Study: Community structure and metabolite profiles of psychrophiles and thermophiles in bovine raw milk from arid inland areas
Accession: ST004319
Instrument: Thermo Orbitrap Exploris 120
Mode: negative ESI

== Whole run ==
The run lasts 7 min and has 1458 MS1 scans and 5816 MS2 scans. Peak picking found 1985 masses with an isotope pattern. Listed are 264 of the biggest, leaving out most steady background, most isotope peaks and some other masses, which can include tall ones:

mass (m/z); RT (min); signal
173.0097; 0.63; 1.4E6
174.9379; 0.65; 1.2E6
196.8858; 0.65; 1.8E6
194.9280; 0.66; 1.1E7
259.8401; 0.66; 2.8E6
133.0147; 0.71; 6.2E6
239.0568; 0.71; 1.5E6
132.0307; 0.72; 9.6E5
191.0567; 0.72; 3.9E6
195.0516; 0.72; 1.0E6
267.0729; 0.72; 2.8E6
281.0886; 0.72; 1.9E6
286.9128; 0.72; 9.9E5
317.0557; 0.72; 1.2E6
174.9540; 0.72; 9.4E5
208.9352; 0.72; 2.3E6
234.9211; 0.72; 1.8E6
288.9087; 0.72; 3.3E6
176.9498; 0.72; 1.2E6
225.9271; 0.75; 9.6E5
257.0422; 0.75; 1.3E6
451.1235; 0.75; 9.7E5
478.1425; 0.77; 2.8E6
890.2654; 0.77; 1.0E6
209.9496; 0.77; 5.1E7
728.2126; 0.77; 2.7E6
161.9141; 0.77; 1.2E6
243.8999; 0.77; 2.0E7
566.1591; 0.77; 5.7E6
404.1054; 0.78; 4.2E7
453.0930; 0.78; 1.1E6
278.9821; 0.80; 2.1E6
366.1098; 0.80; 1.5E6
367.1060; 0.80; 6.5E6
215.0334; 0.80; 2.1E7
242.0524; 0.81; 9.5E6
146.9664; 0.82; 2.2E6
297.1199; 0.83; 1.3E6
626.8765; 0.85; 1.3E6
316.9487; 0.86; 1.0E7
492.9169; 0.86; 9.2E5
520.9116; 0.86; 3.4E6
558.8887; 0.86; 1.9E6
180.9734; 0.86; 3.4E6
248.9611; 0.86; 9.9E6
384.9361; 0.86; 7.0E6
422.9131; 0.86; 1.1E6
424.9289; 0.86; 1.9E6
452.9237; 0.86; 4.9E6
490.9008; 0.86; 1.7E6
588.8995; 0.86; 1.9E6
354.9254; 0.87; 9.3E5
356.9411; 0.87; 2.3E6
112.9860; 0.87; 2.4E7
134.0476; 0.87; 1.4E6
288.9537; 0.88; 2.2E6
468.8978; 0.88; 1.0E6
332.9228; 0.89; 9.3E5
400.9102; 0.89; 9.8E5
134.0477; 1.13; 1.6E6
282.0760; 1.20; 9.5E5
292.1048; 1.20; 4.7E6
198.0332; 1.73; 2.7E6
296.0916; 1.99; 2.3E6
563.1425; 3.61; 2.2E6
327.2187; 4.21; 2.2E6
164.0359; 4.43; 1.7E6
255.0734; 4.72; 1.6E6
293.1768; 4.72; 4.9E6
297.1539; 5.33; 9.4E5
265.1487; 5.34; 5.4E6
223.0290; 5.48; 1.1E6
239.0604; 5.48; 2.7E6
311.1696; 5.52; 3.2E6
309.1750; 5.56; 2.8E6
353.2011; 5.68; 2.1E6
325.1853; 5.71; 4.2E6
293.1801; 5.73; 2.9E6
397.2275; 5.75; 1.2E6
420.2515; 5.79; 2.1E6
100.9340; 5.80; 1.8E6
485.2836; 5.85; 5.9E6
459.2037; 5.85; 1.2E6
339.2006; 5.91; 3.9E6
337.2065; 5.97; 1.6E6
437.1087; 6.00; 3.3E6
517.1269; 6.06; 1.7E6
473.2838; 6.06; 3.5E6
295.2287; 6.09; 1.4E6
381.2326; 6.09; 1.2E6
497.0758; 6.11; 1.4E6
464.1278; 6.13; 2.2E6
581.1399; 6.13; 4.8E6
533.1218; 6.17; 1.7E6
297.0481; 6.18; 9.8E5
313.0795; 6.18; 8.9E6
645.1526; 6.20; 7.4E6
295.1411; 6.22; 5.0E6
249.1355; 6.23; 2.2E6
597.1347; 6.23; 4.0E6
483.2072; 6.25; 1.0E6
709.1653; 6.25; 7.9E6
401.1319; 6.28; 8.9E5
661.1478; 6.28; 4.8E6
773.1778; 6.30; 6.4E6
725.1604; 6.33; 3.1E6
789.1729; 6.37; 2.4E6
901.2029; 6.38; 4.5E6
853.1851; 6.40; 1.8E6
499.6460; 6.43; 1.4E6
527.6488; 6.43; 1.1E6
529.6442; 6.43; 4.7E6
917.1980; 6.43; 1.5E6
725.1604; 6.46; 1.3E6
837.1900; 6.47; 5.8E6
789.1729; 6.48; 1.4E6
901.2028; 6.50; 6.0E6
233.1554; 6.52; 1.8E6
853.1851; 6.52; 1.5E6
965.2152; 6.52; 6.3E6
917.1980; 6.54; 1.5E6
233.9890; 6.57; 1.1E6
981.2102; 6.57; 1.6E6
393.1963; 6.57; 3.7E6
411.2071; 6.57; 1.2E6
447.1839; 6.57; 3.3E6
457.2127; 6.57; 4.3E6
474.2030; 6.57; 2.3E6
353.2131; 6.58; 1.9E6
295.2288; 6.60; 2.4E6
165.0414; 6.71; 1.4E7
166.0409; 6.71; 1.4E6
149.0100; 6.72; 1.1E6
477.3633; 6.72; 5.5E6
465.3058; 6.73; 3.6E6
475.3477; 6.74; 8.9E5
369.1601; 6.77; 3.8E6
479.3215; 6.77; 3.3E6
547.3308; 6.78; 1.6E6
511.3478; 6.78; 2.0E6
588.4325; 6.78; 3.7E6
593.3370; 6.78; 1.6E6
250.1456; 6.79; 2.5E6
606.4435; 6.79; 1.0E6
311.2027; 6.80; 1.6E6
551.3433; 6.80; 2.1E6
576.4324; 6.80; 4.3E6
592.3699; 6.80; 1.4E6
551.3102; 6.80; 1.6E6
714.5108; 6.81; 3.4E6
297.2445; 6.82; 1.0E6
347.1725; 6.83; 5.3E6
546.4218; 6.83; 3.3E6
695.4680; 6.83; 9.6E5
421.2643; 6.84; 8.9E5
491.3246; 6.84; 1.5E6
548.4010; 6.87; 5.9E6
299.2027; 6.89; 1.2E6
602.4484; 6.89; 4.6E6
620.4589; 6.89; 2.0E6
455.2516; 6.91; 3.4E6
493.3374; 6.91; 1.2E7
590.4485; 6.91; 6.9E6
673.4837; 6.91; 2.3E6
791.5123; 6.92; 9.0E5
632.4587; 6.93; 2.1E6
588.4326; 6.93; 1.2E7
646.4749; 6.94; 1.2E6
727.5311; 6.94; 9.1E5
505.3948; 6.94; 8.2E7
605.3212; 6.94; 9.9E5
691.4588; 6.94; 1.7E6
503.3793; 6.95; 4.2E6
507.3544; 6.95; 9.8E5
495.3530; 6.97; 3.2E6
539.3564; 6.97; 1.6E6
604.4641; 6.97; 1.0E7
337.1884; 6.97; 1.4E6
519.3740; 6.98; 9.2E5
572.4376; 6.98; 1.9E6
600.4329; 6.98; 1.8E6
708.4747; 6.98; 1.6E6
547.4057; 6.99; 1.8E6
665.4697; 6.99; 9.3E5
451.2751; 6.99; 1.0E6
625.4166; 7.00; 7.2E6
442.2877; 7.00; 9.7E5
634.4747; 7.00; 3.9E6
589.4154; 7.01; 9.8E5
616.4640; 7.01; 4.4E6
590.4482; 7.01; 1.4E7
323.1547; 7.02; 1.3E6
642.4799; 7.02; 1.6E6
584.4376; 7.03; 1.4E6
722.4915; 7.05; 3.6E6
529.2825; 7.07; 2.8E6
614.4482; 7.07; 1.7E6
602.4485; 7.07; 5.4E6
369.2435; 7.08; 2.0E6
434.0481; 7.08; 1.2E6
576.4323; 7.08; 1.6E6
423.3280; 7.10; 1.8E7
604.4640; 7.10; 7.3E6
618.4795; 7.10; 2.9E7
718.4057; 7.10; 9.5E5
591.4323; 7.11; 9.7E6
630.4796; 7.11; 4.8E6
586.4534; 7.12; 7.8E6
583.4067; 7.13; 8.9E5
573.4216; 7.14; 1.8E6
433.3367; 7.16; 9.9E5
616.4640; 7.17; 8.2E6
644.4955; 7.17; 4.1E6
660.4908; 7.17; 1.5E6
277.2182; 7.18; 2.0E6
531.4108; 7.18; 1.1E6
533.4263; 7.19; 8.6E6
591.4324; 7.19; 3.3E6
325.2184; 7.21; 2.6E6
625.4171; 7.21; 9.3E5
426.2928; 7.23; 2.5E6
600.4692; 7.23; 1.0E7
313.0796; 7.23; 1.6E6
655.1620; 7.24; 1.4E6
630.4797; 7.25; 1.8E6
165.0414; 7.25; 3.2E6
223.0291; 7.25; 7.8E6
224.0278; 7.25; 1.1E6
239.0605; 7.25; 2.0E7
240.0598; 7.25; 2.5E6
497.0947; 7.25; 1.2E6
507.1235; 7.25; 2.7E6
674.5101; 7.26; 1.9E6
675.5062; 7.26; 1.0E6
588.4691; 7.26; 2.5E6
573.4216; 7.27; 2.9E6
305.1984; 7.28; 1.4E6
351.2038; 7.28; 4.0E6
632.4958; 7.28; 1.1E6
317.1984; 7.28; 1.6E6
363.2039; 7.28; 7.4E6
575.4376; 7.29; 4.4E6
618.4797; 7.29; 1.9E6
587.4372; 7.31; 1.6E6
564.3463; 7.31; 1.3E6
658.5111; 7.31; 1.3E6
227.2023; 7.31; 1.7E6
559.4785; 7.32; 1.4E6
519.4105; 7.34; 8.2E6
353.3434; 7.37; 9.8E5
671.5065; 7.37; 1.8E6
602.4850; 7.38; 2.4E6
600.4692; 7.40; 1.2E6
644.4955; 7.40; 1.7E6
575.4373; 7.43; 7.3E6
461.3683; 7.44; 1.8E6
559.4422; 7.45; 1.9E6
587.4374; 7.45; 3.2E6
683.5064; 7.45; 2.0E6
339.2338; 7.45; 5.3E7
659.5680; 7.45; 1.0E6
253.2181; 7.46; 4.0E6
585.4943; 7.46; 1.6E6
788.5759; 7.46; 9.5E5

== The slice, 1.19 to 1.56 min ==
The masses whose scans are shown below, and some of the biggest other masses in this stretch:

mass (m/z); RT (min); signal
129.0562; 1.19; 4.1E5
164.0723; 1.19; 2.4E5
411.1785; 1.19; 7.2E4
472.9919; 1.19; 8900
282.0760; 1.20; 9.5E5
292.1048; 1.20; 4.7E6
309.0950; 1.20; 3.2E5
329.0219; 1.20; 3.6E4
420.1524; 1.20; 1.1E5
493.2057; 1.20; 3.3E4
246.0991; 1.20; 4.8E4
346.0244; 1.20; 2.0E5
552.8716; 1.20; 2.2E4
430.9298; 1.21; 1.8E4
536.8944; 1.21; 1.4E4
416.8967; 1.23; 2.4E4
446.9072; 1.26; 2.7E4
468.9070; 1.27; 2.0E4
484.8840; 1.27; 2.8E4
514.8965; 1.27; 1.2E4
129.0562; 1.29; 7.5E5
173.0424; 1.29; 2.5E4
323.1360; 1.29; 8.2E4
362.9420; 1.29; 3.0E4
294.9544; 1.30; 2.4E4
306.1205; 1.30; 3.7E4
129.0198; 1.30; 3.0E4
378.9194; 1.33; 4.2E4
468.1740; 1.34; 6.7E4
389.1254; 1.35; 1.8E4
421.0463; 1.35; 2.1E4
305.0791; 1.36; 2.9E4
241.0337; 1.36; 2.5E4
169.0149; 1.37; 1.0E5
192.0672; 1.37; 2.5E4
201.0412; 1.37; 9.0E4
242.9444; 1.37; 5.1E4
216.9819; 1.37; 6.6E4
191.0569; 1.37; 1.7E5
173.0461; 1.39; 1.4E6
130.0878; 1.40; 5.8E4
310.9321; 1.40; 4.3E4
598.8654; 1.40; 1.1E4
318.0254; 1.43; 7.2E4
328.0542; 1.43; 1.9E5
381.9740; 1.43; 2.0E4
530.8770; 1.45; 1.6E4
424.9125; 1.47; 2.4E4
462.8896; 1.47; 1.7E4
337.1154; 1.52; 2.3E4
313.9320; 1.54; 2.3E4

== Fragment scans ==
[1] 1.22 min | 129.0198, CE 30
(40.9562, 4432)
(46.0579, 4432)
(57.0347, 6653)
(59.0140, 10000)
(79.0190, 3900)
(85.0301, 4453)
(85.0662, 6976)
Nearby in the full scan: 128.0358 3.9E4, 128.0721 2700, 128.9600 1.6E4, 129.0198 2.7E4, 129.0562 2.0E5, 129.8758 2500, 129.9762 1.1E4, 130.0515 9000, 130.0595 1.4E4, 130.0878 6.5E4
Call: Ion C5H5O4-, likely [M-H]- of C5H6O4; structure open.
Possible structures for C5H6O4 [M-H]- (probability): Itaconic acid, C=C(CC(=O)O)C(=O)O (19%); Acetylpyruvic acid, CC(=O)CC(=O)C(=O)O (9%); 3-hydroxy-3-methyloxolane-2,5-dione, CC1(O)CC(=O)OC1=O (4%); O=C1CCC(C(=O)O)O1 (4%); none of these (64%)
Annotated peaks: 85.0301 C4H5O2-; 59.0140 C2H3O2-; 57.0347 C3H5O-

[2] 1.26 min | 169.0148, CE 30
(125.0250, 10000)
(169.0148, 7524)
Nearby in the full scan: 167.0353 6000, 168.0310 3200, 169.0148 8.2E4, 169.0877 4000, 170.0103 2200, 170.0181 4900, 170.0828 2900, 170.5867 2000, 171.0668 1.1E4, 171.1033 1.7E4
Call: Composition C7H5O5-; not identified further.
Annotated peaks: 169.0148 precursor; 125.0250 C6H5O3-

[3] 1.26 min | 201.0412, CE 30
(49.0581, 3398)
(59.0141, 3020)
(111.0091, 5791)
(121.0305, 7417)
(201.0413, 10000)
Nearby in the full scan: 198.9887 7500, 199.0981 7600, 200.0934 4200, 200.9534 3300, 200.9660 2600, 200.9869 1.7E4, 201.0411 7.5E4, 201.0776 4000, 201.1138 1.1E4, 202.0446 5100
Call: Composition C8H9O6-; not identified further.
Possible structures for C8H10O6 [M-H]- (probability): 6-ethynyl-3,4,5-trihydroxyoxane-2-carboxylic acid, C#CC1OC(C(=O)O)C(O)C(O)C1O (14%); COC1C(=O)OC2C(OC)C(=O)OC12 (7%); CC(=O)OC1C=COC(C(=O)O)C1O (7%); none of these (72%)
Annotated peaks: 201.0413 precursor; 121.0305 C7H5O2-; 111.0091 C5H3O3-; 59.0141 C2H3O2-

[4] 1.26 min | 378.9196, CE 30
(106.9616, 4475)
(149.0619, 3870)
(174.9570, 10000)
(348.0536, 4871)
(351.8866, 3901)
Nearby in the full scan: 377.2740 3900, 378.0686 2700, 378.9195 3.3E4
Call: Likely inorganic or metal-containing ion.

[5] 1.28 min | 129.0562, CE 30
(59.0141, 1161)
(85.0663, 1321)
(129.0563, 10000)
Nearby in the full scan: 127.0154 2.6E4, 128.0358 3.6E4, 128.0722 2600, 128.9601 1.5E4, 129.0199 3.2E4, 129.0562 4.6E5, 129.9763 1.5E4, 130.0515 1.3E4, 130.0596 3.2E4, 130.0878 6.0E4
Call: Composition C6H9O3-; not identified further.
Annotated peaks: 129.0563 precursor; 85.0663 C5H9O-; 59.0141 C2H3O2-

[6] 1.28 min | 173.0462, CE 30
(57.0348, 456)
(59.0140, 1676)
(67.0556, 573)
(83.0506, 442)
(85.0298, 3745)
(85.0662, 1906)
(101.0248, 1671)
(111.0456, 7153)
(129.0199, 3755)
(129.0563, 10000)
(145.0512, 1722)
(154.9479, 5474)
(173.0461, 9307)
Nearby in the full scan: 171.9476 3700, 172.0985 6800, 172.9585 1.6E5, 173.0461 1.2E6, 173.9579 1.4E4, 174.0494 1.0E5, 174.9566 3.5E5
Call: Ion C7H9O5-, likely [M-H]- of C7H10O5; structure open.
Possible structures for C7H10O5 [M-H]- (probability): 2-Oxoheptanedioic acid, O=C(O)CCCCC(=O)C(=O)O (30%); C=C(C(=O)O)C(O)CCC(=O)O (in silico) (5%); 2-(2-oxoethyl)pentanedioic acid, O=CCC(CCC(=O)O)C(=O)O (4%); O=C(O)CCC1OC(=O)CC1O (in silico) (3%); none of these (58%)
Annotated peaks: 173.0461 precursor; 145.0512 C6H9O4-; 129.0563 C6H9O3-; 129.0199 C5H5O4-; 111.0456 C6H7O2-; 101.0248 C4H5O3-; 85.0662 C5H9O-; 85.0298 C4H5O2-; 83.0506 C5H7O-; 67.0556 C5H7-; 59.0140 C2H3O2-; 57.0348 C3H5O-

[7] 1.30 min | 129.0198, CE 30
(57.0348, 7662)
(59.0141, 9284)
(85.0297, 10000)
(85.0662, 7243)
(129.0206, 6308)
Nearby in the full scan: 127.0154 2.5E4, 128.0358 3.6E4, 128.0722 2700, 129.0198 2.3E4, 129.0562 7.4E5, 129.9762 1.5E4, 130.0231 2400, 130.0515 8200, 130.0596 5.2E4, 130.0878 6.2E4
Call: Ion C5H5O4-, likely [M-H]- of C5H6O4; structure open.
Possible structures for C5H6O4 [M-H]- (probability): Itaconic acid, C=C(CC(=O)O)C(=O)O (19%); Acetylpyruvic acid, CC(=O)CC(=O)C(=O)O (9%); 3-hydroxy-3-methyloxolane-2,5-dione, CC1(O)CC(=O)OC1=O (4%); O=C1CCC(C(=O)O)O1 (4%); none of these (64%)
Annotated peaks: 129.0206 precursor; 85.0297 C4H5O2-; 59.0141 C2H3O2-; 57.0348 C3H5O-

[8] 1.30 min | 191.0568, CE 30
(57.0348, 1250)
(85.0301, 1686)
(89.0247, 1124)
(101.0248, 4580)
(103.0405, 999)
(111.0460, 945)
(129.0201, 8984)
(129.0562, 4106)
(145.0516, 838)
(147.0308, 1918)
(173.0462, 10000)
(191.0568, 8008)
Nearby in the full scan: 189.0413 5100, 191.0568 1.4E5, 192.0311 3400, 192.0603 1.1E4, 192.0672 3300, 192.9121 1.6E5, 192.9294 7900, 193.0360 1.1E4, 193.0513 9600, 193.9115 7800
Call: Composition C7H11O6-; not identified further.
Annotated peaks: 191.0568 precursor; 173.0462 C7H9O5-; 147.0308 C5H7O5-; 145.0516 C6H9O4-; 129.0562 C6H9O3-; 129.0201 C5H5O4-; 111.0460 C6H7O2-; 103.0405 C4H7O3-; 101.0248 C4H5O3-; 89.0247 C3H5O3-; 85.0301 C4H5O2-; 57.0348 C3H5O-

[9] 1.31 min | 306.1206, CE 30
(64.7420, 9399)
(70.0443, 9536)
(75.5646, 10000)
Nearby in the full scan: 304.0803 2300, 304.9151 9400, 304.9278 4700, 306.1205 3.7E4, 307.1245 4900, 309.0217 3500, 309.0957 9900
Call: Tentative composition C12H20NO8-. Another ion of the same compound would help confirm this. Much of the strong signal is not assigned to this ion.

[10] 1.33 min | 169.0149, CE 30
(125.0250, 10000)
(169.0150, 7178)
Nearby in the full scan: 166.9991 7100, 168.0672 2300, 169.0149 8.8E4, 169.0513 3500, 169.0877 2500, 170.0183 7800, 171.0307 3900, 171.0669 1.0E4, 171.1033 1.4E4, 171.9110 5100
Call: Composition C7H5O5-; not identified further.
Annotated peaks: 169.0150 precursor; 125.0250 C6H5O3-

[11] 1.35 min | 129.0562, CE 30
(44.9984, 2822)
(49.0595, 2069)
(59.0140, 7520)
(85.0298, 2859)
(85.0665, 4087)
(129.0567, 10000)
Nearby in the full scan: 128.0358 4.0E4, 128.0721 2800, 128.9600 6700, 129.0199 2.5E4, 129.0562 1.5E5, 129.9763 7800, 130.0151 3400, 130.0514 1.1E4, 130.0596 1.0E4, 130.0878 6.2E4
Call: Composition C6H9O3-; not identified further.
Annotated peaks: 129.0567 precursor; 85.0665 C5H9O-; 85.0298 C4H5O2-; 59.0140 C2H3O2-; 44.9984 CHO2-

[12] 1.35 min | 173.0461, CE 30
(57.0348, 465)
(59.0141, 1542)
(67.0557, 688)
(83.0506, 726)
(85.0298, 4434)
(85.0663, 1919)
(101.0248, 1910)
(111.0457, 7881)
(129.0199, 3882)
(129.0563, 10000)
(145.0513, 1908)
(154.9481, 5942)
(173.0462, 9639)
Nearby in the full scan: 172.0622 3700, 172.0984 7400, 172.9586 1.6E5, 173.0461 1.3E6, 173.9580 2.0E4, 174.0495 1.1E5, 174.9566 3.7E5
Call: Ion C7H9O5-, likely [M-H]- of C7H10O5; structure open.
Possible structures for C7H10O5 [M-H]- (probability): 2-Oxoheptanedioic acid, O=C(O)CCCCC(=O)C(=O)O (30%); C=C(C(=O)O)C(O)CCC(=O)O (in silico) (5%); 2-(2-oxoethyl)pentanedioic acid, O=CCC(CCC(=O)O)C(=O)O (4%); O=C(O)CCC1OC(=O)CC1O (in silico) (3%); none of these (58%)
Annotated peaks: 173.0462 precursor; 145.0513 C6H9O4-; 129.0563 C6H9O3-; 129.0199 C5H5O4-; 111.0457 C6H7O2-; 101.0248 C4H5O3-; 85.0663 C5H9O-; 85.0298 C4H5O2-; 83.0506 C5H7O-; 67.0557 C5H7-; 59.0141 C2H3O2-; 57.0348 C3H5O-

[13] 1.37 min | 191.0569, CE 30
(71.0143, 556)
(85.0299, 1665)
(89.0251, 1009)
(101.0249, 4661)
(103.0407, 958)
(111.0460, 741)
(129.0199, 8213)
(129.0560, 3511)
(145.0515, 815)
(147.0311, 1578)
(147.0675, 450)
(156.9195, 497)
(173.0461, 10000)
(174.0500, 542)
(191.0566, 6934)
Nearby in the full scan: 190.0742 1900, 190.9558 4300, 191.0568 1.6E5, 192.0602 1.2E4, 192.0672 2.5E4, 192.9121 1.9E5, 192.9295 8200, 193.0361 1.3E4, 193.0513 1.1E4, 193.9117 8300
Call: Composition C7H11O6-; not identified further.
Annotated peaks: 191.0566 precursor; 173.0461 C7H9O5-; 147.0675 C6H11O4-; 147.0311 C5H7O5-; 145.0515 C6H9O4-; 129.0560 C6H9O3-; 129.0199 C5H5O4-; 111.0460 C6H7O2-; 103.0407 C4H7O3-; 101.0249 C4H5O3-; 89.0251 C3H5O3-; 85.0299 C4H5O2-; 71.0143 C3H3O2-

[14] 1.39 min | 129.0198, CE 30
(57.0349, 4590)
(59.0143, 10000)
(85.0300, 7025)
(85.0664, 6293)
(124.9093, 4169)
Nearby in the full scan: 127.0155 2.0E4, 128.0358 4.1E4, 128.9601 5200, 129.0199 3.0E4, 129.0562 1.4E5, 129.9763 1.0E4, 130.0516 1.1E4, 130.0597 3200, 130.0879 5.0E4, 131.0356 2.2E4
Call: Ion C5H5O4-, likely [M-H]- of C5H6O4; structure open.
Possible structures for C5H6O4 [M-H]- (probability): Itaconic acid, C=C(CC(=O)O)C(=O)O (19%); Acetylpyruvic acid, CC(=O)CC(=O)C(=O)O (9%); 3-hydroxy-3-methyloxolane-2,5-dione, CC1(O)CC(=O)OC1=O (4%); O=C1CCC(C(=O)O)O1 (4%); none of these (64%)
Annotated peaks: 85.0300 C4H5O2-; 59.0143 C2H3O2-; 57.0349 C3H5O-

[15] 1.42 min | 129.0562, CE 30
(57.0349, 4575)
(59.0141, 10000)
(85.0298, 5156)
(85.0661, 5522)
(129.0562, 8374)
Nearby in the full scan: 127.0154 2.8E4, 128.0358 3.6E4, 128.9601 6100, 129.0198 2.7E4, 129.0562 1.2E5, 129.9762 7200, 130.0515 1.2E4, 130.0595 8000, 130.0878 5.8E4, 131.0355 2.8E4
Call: Composition C6H9O3-; not identified further.
Annotated peaks: 129.0562 precursor; 85.0661 C5H9O-; 85.0298 C4H5O2-; 59.0141 C2H3O2-; 57.0349 C3H5O-

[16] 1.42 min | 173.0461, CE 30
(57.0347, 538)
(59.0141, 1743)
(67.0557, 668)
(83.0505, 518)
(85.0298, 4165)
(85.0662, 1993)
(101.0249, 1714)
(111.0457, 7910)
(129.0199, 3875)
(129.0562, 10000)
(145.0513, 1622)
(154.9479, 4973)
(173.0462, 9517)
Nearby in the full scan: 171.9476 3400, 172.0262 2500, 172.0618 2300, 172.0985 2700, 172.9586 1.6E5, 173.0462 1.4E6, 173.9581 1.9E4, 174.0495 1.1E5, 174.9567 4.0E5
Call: Ion C7H9O5-, likely [M-H]- of C7H10O5; structure open.
Possible structures for C7H10O5 [M-H]- (probability): 2-Oxoheptanedioic acid, O=C(O)CCCCC(=O)C(=O)O (30%); C=C(C(=O)O)C(O)CCC(=O)O (in silico) (5%); 2-(2-oxoethyl)pentanedioic acid, O=CCC(CCC(=O)O)C(=O)O (4%); O=C(O)CCC1OC(=O)CC1O (in silico) (3%); none of these (58%)
Annotated peaks: 173.0462 precursor; 145.0513 C6H9O4-; 129.0562 C6H9O3-; 129.0199 C5H5O4-; 111.0457 C6H7O2-; 101.0249 C4H5O3-; 85.0662 C5H9O-; 85.0298 C4H5O2-; 83.0505 C5H7O-; 67.0557 C5H7-; 59.0141 C2H3O2-; 57.0347 C3H5O-

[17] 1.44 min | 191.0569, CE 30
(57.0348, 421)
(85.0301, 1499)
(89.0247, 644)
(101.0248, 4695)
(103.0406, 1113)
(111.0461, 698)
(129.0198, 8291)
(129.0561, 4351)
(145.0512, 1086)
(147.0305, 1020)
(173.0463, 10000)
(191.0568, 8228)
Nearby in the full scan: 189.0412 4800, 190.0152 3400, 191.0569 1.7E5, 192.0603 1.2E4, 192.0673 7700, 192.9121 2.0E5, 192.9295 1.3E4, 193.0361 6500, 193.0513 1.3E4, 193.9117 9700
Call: Composition C7H11O6-; not identified further.
Annotated peaks: 191.0568 precursor; 173.0463 C7H9O5-; 147.0305 C5H7O5-; 145.0512 C6H9O4-; 129.0561 C6H9O3-; 129.0198 C5H5O4-; 111.0461 C6H7O2-; 103.0406 C4H7O3-; 101.0248 C4H5O3-; 89.0247 C3H5O3-; 85.0301 C4H5O2-; 57.0348 C3H5O-

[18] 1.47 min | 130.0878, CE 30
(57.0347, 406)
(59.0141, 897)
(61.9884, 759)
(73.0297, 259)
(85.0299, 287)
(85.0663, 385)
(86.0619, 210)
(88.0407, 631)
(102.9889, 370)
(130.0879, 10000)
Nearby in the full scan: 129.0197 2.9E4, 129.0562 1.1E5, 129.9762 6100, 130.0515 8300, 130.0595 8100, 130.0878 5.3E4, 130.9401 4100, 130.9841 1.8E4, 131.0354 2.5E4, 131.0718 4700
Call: Composition C6H12NO2-; not identified further.
Annotated peaks: 130.0879 precursor; 88.0407 C3H6NO2-; 86.0619 C4H8NO-; 85.0663 C5H9O-; 85.0299 C4H5O2-; 73.0297 C3H5O2-; 59.0141 C2H3O2-; 57.0347 C3H5O-

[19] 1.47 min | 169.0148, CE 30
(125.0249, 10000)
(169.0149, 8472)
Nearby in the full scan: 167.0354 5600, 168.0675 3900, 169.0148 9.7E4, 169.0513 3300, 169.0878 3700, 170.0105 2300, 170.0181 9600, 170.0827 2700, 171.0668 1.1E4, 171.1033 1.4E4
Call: Composition C7H5O5-; not identified further.
Annotated peaks: 169.0149 precursor; 125.0249 C6H5O3-

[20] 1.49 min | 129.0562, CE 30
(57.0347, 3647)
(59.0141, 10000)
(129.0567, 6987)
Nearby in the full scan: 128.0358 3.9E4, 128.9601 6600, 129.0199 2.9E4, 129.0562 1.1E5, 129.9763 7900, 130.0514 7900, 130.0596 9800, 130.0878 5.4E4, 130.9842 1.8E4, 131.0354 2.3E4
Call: Composition C6H9O3-; not identified further.
Annotated peaks: 129.0567 precursor; 59.0141 C2H3O2-; 57.0347 C3H5O-

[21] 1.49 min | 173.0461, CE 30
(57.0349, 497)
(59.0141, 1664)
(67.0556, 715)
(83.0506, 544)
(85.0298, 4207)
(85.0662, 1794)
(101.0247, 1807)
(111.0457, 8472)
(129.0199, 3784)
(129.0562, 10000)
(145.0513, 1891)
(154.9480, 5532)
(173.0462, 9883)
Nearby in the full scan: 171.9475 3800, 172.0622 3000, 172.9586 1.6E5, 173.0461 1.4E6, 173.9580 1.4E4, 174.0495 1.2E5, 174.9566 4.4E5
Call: Ion C7H9O5-, likely [M-H]- of C7H10O5; structure open.
Possible structures for C7H10O5 [M-H]- (probability): 2-Oxoheptanedioic acid, O=C(O)CCCCC(=O)C(=O)O (30%); C=C(C(=O)O)C(O)CCC(=O)O (in silico) (5%); 2-(2-oxoethyl)pentanedioic acid, O=CCC(CCC(=O)O)C(=O)O (4%); O=C(O)CCC1OC(=O)CC1O (in silico) (3%); none of these (58%)
Annotated peaks: 173.0462 precursor; 145.0513 C6H9O4-; 129.0562 C6H9O3-; 129.0199 C5H5O4-; 111.0457 C6H7O2-; 101.0247 C4H5O3-; 85.0662 C5H9O-; 85.0298 C4H5O2-; 83.0506 C5H7O-; 67.0556 C5H7-; 59.0141 C2H3O2-; 57.0349 C3H5O-

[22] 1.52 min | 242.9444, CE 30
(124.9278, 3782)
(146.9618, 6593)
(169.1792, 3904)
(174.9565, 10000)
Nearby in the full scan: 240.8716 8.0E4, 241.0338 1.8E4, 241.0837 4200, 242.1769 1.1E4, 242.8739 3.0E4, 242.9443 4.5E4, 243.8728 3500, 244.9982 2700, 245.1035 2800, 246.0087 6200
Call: Likely inorganic or metal-containing ion.

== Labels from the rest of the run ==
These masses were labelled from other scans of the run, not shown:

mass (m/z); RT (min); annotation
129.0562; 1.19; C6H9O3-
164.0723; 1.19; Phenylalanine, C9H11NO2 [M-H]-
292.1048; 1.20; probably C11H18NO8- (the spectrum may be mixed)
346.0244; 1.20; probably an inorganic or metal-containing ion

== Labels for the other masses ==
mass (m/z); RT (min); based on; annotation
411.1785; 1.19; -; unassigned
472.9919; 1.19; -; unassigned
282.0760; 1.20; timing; probably [M+Cl]- of the molecule that gives 292.1048 (C10H17NO6)
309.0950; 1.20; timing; probably [M+NO3]- of the molecule that gives 292.1048 (C10H17NO6)
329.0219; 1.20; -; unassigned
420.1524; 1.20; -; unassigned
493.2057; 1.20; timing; probably [2M-H]- of the molecule that gives 292.1048 (C10H17NO6)
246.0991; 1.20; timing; probably [M-H]- of the molecule that gives 292.1048 (C10H17NO6)
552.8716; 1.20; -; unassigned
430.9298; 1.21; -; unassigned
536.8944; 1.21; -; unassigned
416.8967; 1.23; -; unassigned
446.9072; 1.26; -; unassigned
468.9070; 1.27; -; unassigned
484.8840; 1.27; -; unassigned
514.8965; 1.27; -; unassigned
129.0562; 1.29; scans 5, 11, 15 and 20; C6H9O3-
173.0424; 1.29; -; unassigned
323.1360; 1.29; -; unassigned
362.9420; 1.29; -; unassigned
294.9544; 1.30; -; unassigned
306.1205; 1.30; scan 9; tentatively C12H20NO8- (the spectrum may be mixed)
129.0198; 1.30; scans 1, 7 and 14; probably C5H6O4 [M-H]-
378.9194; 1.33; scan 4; probably an inorganic or metal-containing ion
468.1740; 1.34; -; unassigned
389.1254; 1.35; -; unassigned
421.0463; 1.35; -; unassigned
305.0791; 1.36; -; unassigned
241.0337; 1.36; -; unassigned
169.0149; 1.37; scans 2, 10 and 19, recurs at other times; C7H5O5- (perhaps background, or a peak's tail)
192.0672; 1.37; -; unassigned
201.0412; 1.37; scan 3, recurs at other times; C8H9O6- (perhaps background, or a peak's tail)
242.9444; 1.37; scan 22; probably an inorganic or metal-containing ion
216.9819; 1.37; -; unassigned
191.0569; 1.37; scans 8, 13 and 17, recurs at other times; C7H11O6- (perhaps background, or a peak's tail)
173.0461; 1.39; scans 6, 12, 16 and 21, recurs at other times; probably C7H10O5 [M-H]- (perhaps background, or a peak's tail)
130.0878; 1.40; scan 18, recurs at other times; C6H12NO2- (perhaps background, or a peak's tail)
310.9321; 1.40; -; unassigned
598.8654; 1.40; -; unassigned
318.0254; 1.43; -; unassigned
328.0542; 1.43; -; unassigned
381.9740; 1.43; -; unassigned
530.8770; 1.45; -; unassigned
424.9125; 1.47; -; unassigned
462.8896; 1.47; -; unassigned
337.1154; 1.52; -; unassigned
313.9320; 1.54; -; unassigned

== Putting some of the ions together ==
- At 1.20 min, 5 masses probably come from one molecule, C10H17NO6: 292.1048 [M+HCOO]-, 246.0991 [M-H]-, 282.0760 [M+Cl]-, 309.0950 [M+NO3]- and 493.2057 [2M-H]-.